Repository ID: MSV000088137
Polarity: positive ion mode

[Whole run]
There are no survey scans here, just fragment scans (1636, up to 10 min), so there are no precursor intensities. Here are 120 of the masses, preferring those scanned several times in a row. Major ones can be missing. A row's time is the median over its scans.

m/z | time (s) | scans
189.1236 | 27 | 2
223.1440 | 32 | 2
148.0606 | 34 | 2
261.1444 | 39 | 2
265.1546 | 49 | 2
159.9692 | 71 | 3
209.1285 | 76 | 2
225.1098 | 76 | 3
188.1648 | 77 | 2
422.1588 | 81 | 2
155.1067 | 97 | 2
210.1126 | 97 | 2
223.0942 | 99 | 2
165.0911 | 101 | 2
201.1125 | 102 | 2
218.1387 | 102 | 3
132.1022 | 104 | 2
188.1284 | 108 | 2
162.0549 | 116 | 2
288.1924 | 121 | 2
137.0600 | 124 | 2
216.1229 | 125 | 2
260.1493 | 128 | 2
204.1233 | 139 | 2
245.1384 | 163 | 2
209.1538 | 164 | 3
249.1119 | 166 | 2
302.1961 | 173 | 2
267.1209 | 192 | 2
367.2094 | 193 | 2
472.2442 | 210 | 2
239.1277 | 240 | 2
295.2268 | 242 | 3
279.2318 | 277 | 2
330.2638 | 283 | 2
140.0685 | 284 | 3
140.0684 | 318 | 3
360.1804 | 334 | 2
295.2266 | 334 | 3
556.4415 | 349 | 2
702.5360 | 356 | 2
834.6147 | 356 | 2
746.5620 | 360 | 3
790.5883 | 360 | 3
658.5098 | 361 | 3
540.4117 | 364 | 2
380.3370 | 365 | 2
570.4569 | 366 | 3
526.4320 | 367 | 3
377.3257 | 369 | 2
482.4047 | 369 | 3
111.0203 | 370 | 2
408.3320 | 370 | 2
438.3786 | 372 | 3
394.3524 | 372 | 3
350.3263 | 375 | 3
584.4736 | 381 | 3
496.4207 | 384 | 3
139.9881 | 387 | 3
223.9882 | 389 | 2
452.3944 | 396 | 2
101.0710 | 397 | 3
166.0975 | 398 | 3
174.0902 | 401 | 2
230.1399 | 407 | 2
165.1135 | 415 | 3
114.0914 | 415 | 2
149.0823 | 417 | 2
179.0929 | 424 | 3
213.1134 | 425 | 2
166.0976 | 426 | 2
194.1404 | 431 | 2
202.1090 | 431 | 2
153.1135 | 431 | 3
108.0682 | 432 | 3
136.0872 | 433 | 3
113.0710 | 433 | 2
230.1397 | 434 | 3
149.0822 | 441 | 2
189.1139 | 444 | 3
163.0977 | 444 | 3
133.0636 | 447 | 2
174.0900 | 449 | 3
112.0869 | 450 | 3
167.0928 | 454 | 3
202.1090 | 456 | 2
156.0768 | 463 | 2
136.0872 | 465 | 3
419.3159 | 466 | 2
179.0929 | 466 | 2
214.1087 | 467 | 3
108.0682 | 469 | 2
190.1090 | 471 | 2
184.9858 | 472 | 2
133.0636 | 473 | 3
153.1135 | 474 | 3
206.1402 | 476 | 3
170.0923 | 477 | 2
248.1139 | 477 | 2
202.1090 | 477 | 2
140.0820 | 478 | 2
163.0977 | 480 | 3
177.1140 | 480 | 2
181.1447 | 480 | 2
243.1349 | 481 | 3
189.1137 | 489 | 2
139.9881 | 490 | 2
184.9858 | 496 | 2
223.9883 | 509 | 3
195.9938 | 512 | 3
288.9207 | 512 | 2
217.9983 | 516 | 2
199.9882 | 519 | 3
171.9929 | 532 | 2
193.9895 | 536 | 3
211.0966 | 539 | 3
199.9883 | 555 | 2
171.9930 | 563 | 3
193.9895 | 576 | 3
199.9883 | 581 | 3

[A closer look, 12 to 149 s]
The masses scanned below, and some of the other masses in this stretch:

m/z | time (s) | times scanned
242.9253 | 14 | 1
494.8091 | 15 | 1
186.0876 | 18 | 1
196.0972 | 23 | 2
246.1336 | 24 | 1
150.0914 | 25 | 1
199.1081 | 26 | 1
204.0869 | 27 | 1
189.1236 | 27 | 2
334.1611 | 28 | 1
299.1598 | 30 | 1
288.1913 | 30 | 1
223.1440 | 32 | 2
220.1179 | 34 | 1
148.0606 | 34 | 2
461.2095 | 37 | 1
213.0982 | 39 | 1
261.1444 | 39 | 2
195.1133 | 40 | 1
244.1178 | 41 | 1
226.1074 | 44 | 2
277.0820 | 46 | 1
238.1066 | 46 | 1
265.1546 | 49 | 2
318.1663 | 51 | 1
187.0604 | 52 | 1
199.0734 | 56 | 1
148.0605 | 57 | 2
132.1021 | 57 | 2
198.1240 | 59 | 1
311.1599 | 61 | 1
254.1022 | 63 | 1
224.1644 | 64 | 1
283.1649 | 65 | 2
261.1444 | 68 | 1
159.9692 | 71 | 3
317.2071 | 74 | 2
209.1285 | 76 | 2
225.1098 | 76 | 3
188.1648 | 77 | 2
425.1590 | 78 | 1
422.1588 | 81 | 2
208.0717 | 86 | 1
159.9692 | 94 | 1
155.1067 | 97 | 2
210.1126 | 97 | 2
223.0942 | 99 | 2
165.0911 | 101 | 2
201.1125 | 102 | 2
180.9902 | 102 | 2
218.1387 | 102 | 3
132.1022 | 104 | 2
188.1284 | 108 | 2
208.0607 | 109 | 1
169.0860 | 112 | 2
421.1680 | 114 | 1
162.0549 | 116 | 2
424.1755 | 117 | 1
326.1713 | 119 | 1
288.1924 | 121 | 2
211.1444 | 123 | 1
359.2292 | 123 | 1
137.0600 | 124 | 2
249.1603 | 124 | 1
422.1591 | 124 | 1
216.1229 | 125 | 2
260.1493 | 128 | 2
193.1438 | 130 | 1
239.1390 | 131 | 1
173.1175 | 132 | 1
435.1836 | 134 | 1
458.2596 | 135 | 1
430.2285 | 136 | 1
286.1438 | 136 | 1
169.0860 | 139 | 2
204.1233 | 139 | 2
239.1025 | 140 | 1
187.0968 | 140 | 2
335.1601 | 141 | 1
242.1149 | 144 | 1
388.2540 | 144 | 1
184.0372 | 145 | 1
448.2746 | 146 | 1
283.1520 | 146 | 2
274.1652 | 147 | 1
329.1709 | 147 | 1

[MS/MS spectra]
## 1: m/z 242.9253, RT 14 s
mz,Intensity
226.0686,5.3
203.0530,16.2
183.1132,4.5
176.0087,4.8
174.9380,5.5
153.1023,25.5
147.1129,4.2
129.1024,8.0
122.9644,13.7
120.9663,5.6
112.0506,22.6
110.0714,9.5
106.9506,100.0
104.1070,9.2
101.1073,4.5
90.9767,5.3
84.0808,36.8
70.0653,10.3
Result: Probably not a sample metabolite as such: salt cluster ion, C3H3O6Na3K+. Confidence 0.97.

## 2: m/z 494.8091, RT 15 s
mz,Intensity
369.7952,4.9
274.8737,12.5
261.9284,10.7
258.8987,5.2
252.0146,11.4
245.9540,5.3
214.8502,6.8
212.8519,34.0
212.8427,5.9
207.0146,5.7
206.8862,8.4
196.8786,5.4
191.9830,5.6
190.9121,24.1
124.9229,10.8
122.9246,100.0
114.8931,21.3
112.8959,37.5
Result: Reads as inorganic or metal-containing ion. Confidence 0.65.

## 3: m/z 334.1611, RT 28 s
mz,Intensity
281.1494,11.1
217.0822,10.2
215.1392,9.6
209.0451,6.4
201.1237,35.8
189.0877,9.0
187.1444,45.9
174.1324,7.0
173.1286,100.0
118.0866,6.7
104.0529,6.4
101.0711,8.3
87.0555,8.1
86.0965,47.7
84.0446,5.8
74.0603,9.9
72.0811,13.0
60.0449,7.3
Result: C13H24N3O7+; most likely C13H23N3O7 as [M+H]+. No structure assigned. Confidence 0.99.
Fragment ions:
  60.0449: C2H6NO+
  72.0811: C4H10N+
  74.0603: C3H8NO+
  84.0446: C4H6NO+
  86.0965: C5H12N+
  87.0555: C3H7N2O+
  101.0711: C4H9N2O+
  118.0866: C5H12NO2+
  173.1286: C8H17N2O2+
  187.1444: C9H19N2O2+
  189.0877: C7H13N2O4+
  201.1237: C9H17N2O3+
  209.0451: C10H9O5+
  215.1392: C10H19N2O3+
  217.0822: C8H13N2O5+

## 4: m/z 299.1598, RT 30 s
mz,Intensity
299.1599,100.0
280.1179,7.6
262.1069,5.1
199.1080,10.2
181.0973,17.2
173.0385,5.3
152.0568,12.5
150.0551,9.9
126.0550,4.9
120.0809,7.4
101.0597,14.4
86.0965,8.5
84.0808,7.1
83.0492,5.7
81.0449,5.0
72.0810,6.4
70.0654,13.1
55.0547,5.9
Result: Ion formula probably C14H23N2O5+. Another ion of the same compound would help confirm this. Confidence 0.77.
Fragment ions:
  55.0547: C4H7+
  70.0654: C4H8N+
  72.0810: C4H10N+
  81.0449: C4H5N2+
  83.0492: C5H7O+
  84.0808: C5H10N+
  86.0965: C5H12N+
  101.0597: C5H9O2+
  120.0809: C8H10N+
  126.0550: C6H8NO2+
  150.0551: C8H8NO2+
  181.0973: C9H13N2O2+
  199.1080: C9H15N2O3+
  299.1599: C14H23N2O5+ (precursor)

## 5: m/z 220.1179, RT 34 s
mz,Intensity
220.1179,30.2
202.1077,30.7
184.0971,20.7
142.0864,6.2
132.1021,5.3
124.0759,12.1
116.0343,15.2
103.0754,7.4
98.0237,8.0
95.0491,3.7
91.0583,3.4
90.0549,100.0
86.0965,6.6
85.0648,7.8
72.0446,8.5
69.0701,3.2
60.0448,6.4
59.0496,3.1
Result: [M+H]+ of pantothenic acid (C9H17NO5); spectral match. CC(C)(CO)C(O)C(=O)NCCC(=O)O.
Fragment ions:
  59.0496: C3H7O+
  69.0701: C5H9+
  72.0446: C3H6NO+
  85.0648: C5H9O+
  86.0965: C5H12N+
  90.0549: C3H8NO2+
  95.0491: C6H7O+
  98.0237: C4H4NO2+
  103.0754: C5H11O2+ (piece *C(O)C(C)(C)CO)
  116.0343: C4H6NO3+ (piece *C(=O)NCCC(=O)O)
  124.0759: C7H10NO+
  142.0864: C7H12NO2+
  184.0971: C9H14NO3+
  202.1077: C9H16NO4+
  220.1179: C9H18NO5+ (precursor)

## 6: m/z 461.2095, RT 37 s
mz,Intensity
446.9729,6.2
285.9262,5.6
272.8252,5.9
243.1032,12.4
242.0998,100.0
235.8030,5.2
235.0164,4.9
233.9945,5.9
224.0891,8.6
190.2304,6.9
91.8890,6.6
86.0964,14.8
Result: Comes out with scan 5, and the two masses fit one molecule, C9H17NO5, as [M+H]+ there and [2M+Na]+ here. That would make the ion C18H34N2NaO10+.
Fragment ions:
  86.0964: C5H12N+
  224.0891: C9H15NNaO4+
  242.0998: C9H17NNaO5+

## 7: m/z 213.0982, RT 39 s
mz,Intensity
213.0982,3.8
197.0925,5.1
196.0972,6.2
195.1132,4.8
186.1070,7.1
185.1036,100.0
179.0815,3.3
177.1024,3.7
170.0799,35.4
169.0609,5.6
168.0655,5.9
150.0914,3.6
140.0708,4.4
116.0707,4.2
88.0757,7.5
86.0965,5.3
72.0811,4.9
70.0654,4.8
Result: C8H13N4O3+; most likely C8H12N4O3 as [M+H]+. No structure assigned. Confidence 0.91.
Fragment ions:
  70.0654: C4H8N+
  72.0811: C4H10N+
  86.0965: C5H12N+
  88.0757: C4H10NO+
  116.0707: C5H10NO2+
  140.0708: C7H10NO2+
  169.0609: C7H9N2O3+
  170.0799: C6H10N4O2+•
  185.1036: C7H13N4O2+
  213.0982: C8H13N4O3+ (precursor)
Ranked candidates for C8H12N4O3 [M+H]+:
  48% CN(C=O)c1c(N)n(C)c(=O)n(C)c1=O
  52% none of these

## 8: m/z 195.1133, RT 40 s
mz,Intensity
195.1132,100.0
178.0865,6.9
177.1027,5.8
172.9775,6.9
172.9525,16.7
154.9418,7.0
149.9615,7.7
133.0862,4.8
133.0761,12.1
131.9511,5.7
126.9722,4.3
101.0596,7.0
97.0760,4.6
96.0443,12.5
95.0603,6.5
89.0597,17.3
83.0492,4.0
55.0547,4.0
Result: Ion formula probably C10H15N2O2+. Confidence 0.59.
Fragment ions:
  55.0547: C4H7+
  83.0492: C5H7O+
  95.0603: C5H7N2+
  96.0443: C5H6NO+
  97.0760: C5H9N2+
  101.0596: C5H9O2+
  133.0761: C8H9N2+
  177.1027: C10H13N2O+
  178.0865: C10H12NO2+
  195.1132: C10H15N2O2+ (precursor)

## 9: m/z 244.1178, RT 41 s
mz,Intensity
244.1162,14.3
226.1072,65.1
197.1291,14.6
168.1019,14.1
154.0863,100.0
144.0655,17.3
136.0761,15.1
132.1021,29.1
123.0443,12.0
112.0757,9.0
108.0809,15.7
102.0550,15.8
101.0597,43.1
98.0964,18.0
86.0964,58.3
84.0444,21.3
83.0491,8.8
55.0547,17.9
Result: Composition C11H18NO5+; not identified further. Confidence 1.00.
Fragment ions:
  55.0547: C4H7+
  83.0491: C5H7O+
  84.0444: C4H6NO+
  86.0964: C5H12N+
  98.0964: C6H12N+
  101.0597: C5H9O2+
  102.0550: C4H8NO2+
  108.0809: C7H10N+
  112.0757: C6H10NO+
  123.0443: C7H7O2+
  132.1021: C6H14NO2+
  136.0761: C8H10NO+
  144.0655: C6H10NO3+
  154.0863: C8H12NO2+
  168.1019: C9H14NO2+
  226.1072: C11H16NO4+
  244.1162: C11H18NO5+ (precursor)

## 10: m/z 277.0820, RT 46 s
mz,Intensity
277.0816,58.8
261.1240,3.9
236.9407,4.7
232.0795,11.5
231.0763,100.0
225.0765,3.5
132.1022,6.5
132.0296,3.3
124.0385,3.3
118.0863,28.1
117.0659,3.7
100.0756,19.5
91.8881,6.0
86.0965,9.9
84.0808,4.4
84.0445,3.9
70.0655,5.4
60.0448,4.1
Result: Ion formula probably C13H13N2O5+. Confidence 0.80.
Fragment ions:
  60.0448: C2H6NO+
  70.0655: C4H8N+
  231.0763: C12H11N2O3+
  277.0816: C13H13N2O5+ (precursor)

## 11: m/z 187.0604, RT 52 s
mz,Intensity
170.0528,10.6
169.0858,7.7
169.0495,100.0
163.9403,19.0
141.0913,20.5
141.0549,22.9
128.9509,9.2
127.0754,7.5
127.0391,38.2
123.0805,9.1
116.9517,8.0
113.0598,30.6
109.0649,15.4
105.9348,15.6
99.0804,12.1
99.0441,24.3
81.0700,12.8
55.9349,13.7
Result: C8H11O5+; most likely C8H10O5 as [M+H]+. No structure assigned. Confidence 0.94.
Fragment ions:
  81.0700: C6H9+
  99.0441: C5H7O2+
  99.0804: C6H11O+
  109.0649: C7H9O+
  113.0598: C6H9O2+
  127.0391: C6H7O3+
  141.0549: C7H9O3+
  169.0495: C8H9O4+

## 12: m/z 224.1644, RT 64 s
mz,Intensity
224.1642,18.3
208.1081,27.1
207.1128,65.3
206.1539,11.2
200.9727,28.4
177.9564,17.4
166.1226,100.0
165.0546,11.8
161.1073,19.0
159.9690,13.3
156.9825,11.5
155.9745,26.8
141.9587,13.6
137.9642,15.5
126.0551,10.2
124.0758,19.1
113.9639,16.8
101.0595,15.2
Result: Composition C13H22NO2+; not identified further. This scan alone may not settle the call. Some main peaks are unassigned, so the spectrum may be mixed.

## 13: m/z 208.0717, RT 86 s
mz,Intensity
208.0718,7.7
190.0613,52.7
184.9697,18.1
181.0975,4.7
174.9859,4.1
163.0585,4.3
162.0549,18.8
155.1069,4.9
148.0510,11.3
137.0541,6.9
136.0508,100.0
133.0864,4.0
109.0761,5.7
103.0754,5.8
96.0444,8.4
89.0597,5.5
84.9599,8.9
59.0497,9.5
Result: C9H10N3O3+; most likely C9H9N3O3 as [M+H]+. No structure assigned. Confidence 0.94.
Fragment ions:
  59.0497: C3H7O+
  96.0444: C5H6NO+
  109.0761: C6H9N2+
  136.0508: C6H6N3O+
  148.0510: C7H6N3O+
  190.0613: C9H8N3O2+
  208.0718: C9H10N3O3+ (precursor)
Ranked candidates for C9H9N3O3 [M+H]+:
  45% triazolopropionic acid, O=C(O)CCn1nc2ccccn2c1=O
  55% none of these

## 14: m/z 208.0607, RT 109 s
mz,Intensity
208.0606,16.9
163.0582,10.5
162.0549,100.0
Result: C10H10NO4+; most likely C10H9NO4 as [M+H]+. No structure assigned. Confidence 0.94.
Fragment ions:
  162.0549: C9H8NO2+
  208.0606: C10H10NO4+ (precursor)

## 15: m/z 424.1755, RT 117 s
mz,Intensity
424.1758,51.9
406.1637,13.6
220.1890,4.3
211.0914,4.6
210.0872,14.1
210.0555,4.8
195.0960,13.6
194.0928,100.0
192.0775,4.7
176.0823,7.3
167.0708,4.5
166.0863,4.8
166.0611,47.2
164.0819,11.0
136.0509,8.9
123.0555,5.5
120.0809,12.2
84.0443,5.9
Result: Fragments with one fitting formula: 123.0555 C6H7N2O+, 120.0809 C8H10N+, 84.0443 C4H6NO+.

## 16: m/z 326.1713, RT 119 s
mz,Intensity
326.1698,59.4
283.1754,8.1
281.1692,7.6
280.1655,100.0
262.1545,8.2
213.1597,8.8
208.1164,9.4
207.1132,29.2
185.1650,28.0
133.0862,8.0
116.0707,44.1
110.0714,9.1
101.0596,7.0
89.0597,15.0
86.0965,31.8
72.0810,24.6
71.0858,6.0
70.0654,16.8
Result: Ion formula probably C15H24N3O5+. Confidence 0.89.
Fragment ions:
  70.0654: C4H8N+
  71.0858: C5H11+
  72.0810: C4H10N+
  86.0965: C5H12N+
  89.0597: C4H9O2+
  101.0596: C5H9O2+
  110.0714: C5H8N3+
  116.0707: C5H10NO2+
  133.0862: C6H13O3+
  185.1650: C10H21N2O+
  207.1132: C11H15N2O2+
  213.1597: C11H21N2O2+
  262.1545: C14H20N3O2+
  280.1655: C14H22N3O3+
  326.1698: C15H24N3O5+ (precursor)

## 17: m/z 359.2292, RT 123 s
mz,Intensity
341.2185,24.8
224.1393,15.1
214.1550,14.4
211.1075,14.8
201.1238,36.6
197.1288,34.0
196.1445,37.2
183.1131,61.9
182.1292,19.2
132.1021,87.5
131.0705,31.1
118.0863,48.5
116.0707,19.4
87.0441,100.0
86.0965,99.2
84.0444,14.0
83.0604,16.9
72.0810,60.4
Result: C16H31N4O5+; most likely C16H30N4O5 as [M+H]+. No structure assigned. Confidence 0.99.
Fragment ions:
  72.0810: C4H10N+
  83.0604: C4H7N2+
  84.0444: C4H6NO+
  86.0965: C5H12N+
  87.0441: C4H7O2+
  116.0707: C5H10NO2+
  118.0863: C5H12NO2+
  131.0705: C6H11O3+
  132.1021: C6H14NO2+
  182.1292: C9H16N3O+
  183.1131: C9H15N2O2+
  196.1445: C10H18N3O+
  197.1288: C10H17N2O2+
  201.1238: C9H17N2O3+
  211.1075: C10H15N2O3+
  214.1550: C10H20N3O2+
  224.1393: C11H18N3O2+
  341.2185: C16H29N4O4+

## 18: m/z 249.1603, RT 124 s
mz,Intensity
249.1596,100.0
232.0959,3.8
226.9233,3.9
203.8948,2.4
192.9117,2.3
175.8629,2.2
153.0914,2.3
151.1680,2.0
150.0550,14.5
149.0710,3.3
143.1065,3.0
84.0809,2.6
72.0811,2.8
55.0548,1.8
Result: Tentative formulas, best first: C14H21N2O2+, score 0.18. Fragments with one fitting formula: 153.0914 C9H13O2+, 143.1065 C8H15O2+, 84.0809 C5H10N+, 72.0811 C4H10N+, 55.0548 C4H7+. Commonly read as 84.0809 (lysine or pipecolate immonium), though other structures fit.

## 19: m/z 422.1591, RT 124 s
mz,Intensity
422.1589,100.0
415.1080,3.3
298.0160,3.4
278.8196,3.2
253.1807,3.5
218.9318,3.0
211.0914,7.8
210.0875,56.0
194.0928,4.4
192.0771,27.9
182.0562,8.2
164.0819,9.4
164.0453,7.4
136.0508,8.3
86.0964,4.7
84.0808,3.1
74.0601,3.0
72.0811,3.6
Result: [M+H]+ of C19H24ClN5O4; best candidate, uncertain: O=c1n(CCCN2CCN(c3ccc(O)c(Cl)c3)CC2)nc2n1C=CC(O)C2O. Confidence 0.61.
Fragment ions:
  72.0811: C4H10N+
  74.0601: C3H8NO+
  84.0808: C5H10N+
  86.0964: C5H12N+
  136.0508: C6H6N3O+
  164.0453: C7H6N3O2+
  164.0819: C8H10N3O+
  182.0562: C7H8N3O3+
  192.0771: C9H10N3O2+
  194.0928: C9H12N3O2+
  210.0875: C9H12N3O3+
  422.1589: C19H25ClN5O4+ (precursor)
Ranked candidates for C19H24ClN5O4 [M+H]+:
  61% O=c1n(CCCN2CCN(c3ccc(O)c(Cl)c3)CC2)nc2n1C=CC(O)C2O
  39% none of these

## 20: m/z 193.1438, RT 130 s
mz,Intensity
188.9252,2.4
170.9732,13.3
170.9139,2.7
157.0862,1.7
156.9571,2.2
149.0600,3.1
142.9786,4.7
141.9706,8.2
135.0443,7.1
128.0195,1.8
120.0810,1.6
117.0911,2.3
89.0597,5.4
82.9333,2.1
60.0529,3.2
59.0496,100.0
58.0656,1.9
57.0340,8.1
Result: C9H21O4+; most likely C9H20O4 as [M+H]+. No structure assigned. Confidence 0.96.
Fragment ions:
  57.0340: C3H5O+
  59.0496: C3H7O+
  89.0597: C4H9O2+
Ranked candidates for C9H20O4 [M+H]+:
  34% 2-[2-(2-hydroxypropoxy)propoxy]propan-1-ol, CC(O)COC(C)COC(C)CO
  28% 3-[3-(3-hydroxypropoxy)propoxy]propan-1-ol, OCCCOCCCOCCCO
  5% 1-[2-(2-hydroxypropoxy)propoxy]propan-2-ol, CC(O)COCC(C)OCC(C)O
  33% none of these

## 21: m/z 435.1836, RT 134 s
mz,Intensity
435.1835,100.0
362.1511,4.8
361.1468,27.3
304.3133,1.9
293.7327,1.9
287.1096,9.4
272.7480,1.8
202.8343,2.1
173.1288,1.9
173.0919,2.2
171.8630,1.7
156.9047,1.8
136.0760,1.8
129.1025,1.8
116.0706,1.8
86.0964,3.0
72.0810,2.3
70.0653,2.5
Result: Fragments with one fitting formula: 173.1288 C8H17N2O2+, 173.0919 C7H13N2O3+, 136.0760 C8H10NO+, 129.1025 C6H13N2O+, 116.0706 C5H10NO2+, 86.0964 C5H12N+, 72.0810 C4H10N+, 70.0653 C4H8N+.

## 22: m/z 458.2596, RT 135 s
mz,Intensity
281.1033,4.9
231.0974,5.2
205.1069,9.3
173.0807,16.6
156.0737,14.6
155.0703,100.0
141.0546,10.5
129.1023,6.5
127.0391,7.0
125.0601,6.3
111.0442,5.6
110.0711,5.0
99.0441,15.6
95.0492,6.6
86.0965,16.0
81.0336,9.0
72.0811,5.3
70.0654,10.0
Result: C19H40NO11+; most likely C19H36O11 as [M+NH4]+. No structure assigned. Confidence 0.87.
Fragment ions:
  81.0336: C5H5O+
  95.0492: C6H7O+
  99.0441: C5H7O2+
  111.0442: C6H7O2+
  125.0601: C7H9O2+
  127.0391: C6H7O3+
  141.0546: C7H9O3+
  155.0703: C8H11O3+
  173.0807: C8H13O4+
  205.1069: C9H17O5+
Ranked candidates for C19H36O11 [M+NH4]+:
  18% COCC1OC(OC2(COC)OC(CO)C(OC)C2OC)C(OC)C(OC)C1OC
  10% COCC1OC(O)C(OC)C(OC)C1OC1OC(COC)C(OC)C(OC)C1OC
  6% COCC1OC(OC2C(COC)OC(OC)C(OC)C2OC)C(OC)C(OC)C1O
  5% COCC1OC(COC)(OC2OC(OC)C(OC)C(OC)C2OC)C(OC)C1OC
  5% COCC1OC(COC)(OC2OC(CO)C(OC)C(OC)C2OC)C(OC)C1OC
  56% none of these

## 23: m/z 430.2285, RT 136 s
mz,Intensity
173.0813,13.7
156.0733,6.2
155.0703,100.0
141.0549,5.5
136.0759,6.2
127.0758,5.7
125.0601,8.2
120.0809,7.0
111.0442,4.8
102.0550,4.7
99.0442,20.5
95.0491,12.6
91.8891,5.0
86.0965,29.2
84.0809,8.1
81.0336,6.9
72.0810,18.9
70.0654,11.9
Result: Ion formula probably C17H36NO11+. Confidence 0.90. Class: Organooxygen compounds. This scan alone may not settle the call.
Fragment ions:
  81.0336: C5H5O+
  95.0491: C6H7O+
  99.0442: C5H7O2+
  111.0442: C6H7O2+
  125.0601: C7H9O2+
  127.0758: C7H11O2+
  141.0549: C7H9O3+
  155.0703: C8H11O3+
  173.0813: C8H13O4+

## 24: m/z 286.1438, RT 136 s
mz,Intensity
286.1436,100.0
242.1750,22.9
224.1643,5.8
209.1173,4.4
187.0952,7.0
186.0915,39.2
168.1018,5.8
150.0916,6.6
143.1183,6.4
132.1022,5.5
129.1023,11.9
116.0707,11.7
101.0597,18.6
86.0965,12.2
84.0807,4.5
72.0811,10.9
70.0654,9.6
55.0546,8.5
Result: Ion formula probably C17H20NO3+. Confidence 0.79.
Fragment ions:
  55.0546: C4H7+
  70.0654: C4H8N+
  72.0811: C4H10N+
  84.0807: C5H10N+
  86.0965: C5H12N+
  101.0597: C5H9O2+
  116.0707: C5H10NO2+
  132.1022: C6H14NO2+
  150.0916: C9H12NO+
  168.1018: C9H14NO2+
  186.0915: C12H12NO+
  209.1173: C12H17O3+
  286.1436: C17H20NO3+ (precursor)

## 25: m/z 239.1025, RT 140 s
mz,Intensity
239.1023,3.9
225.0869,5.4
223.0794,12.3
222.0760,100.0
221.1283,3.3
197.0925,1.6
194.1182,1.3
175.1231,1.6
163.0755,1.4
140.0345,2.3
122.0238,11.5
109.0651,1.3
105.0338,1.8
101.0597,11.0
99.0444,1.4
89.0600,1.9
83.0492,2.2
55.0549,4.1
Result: Composition C11H15N2O4+; not identified further. Confidence 0.97.
Fragment ions:
  55.0549: C4H7+
  101.0597: C5H9O2+
  122.0238: C6H4NO2+
  222.0760: C11H12NO4+
  225.0869: C10H13N2O4+
  239.1023: C11H15N2O4+ (precursor)

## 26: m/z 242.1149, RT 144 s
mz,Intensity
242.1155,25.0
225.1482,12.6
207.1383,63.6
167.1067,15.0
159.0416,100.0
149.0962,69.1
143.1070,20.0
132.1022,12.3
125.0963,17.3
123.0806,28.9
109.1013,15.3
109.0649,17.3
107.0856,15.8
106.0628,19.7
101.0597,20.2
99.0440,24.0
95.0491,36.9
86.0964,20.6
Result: Fragments with one fitting formula: 149.0962 C10H13O+, 143.1070 C8H15O2+, 132.1022 C6H14NO2+, 125.0963 C8H13O+, 123.0806 C8H11O+, 109.1013 C8H13+, 109.0649 C7H9O+, 107.0856 C8H11+, 101.0597 C5H9O2+, 99.0440 C5H7O2+, 95.0491 C6H7O+, 86.0964 C5H12N+. Commonly read as 86.0964 (leucine or isoleucine immonium), though other structures fit.

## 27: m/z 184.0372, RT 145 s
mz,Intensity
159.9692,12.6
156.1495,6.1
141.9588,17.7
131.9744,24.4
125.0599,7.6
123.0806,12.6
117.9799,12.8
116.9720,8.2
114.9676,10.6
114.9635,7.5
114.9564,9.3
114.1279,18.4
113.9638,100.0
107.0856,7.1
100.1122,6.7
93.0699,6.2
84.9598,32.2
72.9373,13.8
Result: Reads as inorganic or metal-containing ion. Confidence 0.80.

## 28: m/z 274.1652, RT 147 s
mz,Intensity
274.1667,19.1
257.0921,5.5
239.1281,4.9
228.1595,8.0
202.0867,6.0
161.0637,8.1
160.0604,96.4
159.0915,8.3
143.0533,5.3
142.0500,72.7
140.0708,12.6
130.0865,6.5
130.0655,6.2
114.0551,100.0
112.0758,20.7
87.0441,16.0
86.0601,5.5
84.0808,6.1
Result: C13H24NO5+; most likely C13H23NO5 as [M+H]+. No structure assigned. Confidence 0.96. Class: Carboxylic acids and derivatives.
Fragment ions:
  84.0808: C5H10N+
  86.0601: C4H8NO+
  87.0441: C4H7O2+
  112.0758: C6H10NO+
  114.0551: C5H8NO2+
  130.0655: C9H8N+
  130.0865: C6H12NO2+
  140.0708: C7H10NO2+
  142.0500: C6H8NO3+
  160.0604: C6H10NO4+
  228.1595: C12H22NO3+
  239.1281: C13H19O4+
  274.1667: C13H24NO5+ (precursor)
Ranked candidates for C13H23NO5 [M+H]+:
  21% CCCCCC(=O)CC(NCCCC(=O)O)C(=O)O (in silico)
  79% none of these

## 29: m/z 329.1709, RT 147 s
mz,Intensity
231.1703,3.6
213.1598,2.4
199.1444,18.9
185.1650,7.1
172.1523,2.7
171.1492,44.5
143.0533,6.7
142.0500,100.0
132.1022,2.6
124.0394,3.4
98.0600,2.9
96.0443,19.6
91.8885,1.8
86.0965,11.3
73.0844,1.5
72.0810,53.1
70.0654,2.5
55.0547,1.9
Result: Ion formula probably C15H25N2O6+. Confidence 0.51.
Fragment ions:
  72.0810: C4H10N+
  86.0965: C5H12N+
  96.0443: C5H6NO+
  142.0500: C6H8NO3+
  171.1492: C9H19N2O+
  185.1650: C10H21N2O+
  199.1444: C10H19N2O2+

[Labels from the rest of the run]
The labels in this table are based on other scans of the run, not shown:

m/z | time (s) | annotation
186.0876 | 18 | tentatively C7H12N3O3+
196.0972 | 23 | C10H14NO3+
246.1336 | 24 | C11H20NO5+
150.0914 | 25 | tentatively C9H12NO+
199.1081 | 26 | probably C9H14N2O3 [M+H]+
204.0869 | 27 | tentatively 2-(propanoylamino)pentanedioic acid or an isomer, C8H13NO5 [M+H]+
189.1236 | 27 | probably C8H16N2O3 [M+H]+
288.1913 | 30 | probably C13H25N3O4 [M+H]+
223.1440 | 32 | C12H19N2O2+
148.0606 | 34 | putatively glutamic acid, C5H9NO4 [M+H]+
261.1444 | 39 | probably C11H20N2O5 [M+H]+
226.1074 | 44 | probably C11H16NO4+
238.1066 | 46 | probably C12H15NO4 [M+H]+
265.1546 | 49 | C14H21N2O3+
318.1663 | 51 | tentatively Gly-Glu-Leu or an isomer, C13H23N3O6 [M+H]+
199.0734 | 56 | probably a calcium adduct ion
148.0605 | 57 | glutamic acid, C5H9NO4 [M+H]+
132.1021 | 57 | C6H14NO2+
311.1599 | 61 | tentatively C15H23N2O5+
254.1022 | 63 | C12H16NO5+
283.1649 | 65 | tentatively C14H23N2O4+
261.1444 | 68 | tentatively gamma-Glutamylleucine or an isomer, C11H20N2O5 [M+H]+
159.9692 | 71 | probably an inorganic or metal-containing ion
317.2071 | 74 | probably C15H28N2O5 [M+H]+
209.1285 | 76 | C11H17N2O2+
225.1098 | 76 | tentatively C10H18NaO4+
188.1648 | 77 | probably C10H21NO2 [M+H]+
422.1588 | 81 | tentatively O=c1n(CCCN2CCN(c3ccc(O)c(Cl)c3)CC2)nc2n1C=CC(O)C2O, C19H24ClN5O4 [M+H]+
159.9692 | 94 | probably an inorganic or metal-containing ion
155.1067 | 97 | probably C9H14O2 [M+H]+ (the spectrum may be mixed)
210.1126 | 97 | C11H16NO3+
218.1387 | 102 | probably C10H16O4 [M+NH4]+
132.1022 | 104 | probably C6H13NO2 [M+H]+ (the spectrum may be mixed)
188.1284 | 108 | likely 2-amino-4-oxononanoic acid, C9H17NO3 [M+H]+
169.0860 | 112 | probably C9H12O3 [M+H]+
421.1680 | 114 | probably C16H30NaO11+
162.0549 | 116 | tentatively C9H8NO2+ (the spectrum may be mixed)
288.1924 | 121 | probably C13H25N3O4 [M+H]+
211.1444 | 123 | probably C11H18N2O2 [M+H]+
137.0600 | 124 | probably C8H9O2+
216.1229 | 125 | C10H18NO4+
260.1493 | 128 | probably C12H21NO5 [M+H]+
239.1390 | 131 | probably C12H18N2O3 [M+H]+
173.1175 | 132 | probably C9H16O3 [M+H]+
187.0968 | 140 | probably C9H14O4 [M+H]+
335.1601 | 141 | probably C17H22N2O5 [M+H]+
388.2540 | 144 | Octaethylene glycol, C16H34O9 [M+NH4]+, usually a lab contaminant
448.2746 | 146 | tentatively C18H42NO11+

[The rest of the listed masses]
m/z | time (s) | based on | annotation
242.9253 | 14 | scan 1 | probably a salt cluster ion
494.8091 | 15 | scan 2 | probably an inorganic or metal-containing ion
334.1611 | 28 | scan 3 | probably C13H23N3O7 [M+H]+
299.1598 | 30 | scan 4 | tentatively C14H23N2O5+
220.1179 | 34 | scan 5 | putatively pantothenic acid, C9H17NO5 [M+H]+
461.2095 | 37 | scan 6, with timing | probably [2M+Na]+ of the molecule that gives 220.1179 (putatively pantothenic acid)
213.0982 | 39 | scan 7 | probably C8H12N4O3 [M+H]+
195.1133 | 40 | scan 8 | tentatively C10H15N2O2+
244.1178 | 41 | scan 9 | C11H18NO5+
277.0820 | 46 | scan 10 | tentatively C13H13N2O5+
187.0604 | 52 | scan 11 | probably C8H10O5 [M+H]+
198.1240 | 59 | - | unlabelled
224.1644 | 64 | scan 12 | probably C13H22NO2+ (the spectrum may be mixed)
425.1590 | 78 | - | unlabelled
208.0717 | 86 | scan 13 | probably C9H9N3O3 [M+H]+
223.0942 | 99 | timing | probably [M+Na]+ of the molecule that gives 218.1387 (C10H16O4)
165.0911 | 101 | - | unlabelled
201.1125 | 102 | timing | probably [M+H]+ of the molecule that gives 218.1387 (C10H16O4)
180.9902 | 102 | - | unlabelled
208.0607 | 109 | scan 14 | probably C10H9NO4 [M+H]+
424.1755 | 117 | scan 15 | unlabelled
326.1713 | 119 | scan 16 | tentatively C15H24N3O5+
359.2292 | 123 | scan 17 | probably C16H30N4O5 [M+H]+
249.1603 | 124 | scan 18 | unlabelled
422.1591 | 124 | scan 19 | tentatively O=c1n(CCCN2CCN(c3ccc(O)c(Cl)c3)CC2)nc2n1C=CC(O)C2O, C19H24ClN5O4 [M+H]+
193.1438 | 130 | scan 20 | probably C9H20O4 [M+H]+
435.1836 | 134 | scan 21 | unlabelled
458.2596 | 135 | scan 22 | probably C19H36O11 [M+NH4]+
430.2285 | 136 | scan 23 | tentatively C17H36NO11+
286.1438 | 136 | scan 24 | tentatively C17H20NO3+
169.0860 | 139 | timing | probably [M+H-H2O]+ of the molecule that gives 187.0968 (C9H14O4)
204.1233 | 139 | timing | probably [M+NH4]+ of the molecule that gives 187.0968 (C9H14O4)
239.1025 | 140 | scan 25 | C11H15N2O4+
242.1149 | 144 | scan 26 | unlabelled
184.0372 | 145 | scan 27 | probably an inorganic or metal-containing ion
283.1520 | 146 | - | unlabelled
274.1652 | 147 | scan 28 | probably C13H23NO5 [M+H]+
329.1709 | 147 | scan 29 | tentatively C15H25N2O6+

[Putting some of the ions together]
- At 34 s, 2 masses probably come from one molecule, putatively pantothenic acid (C9H17NO5): 220.1179 [M+H]+ and 461.2095 [2M+Na]+.
- At 102 s, 3 masses probably come from one molecule, C10H16O4: 218.1387 [M+NH4]+, 201.1125 [M+H]+ and 223.0942 [M+Na]+.
- At 140 s, 3 masses probably come from one molecule, C9H14O4: 187.0968 [M+H]+, 204.1233 [M+NH4]+ and 169.0860 [M+H-H2O]+.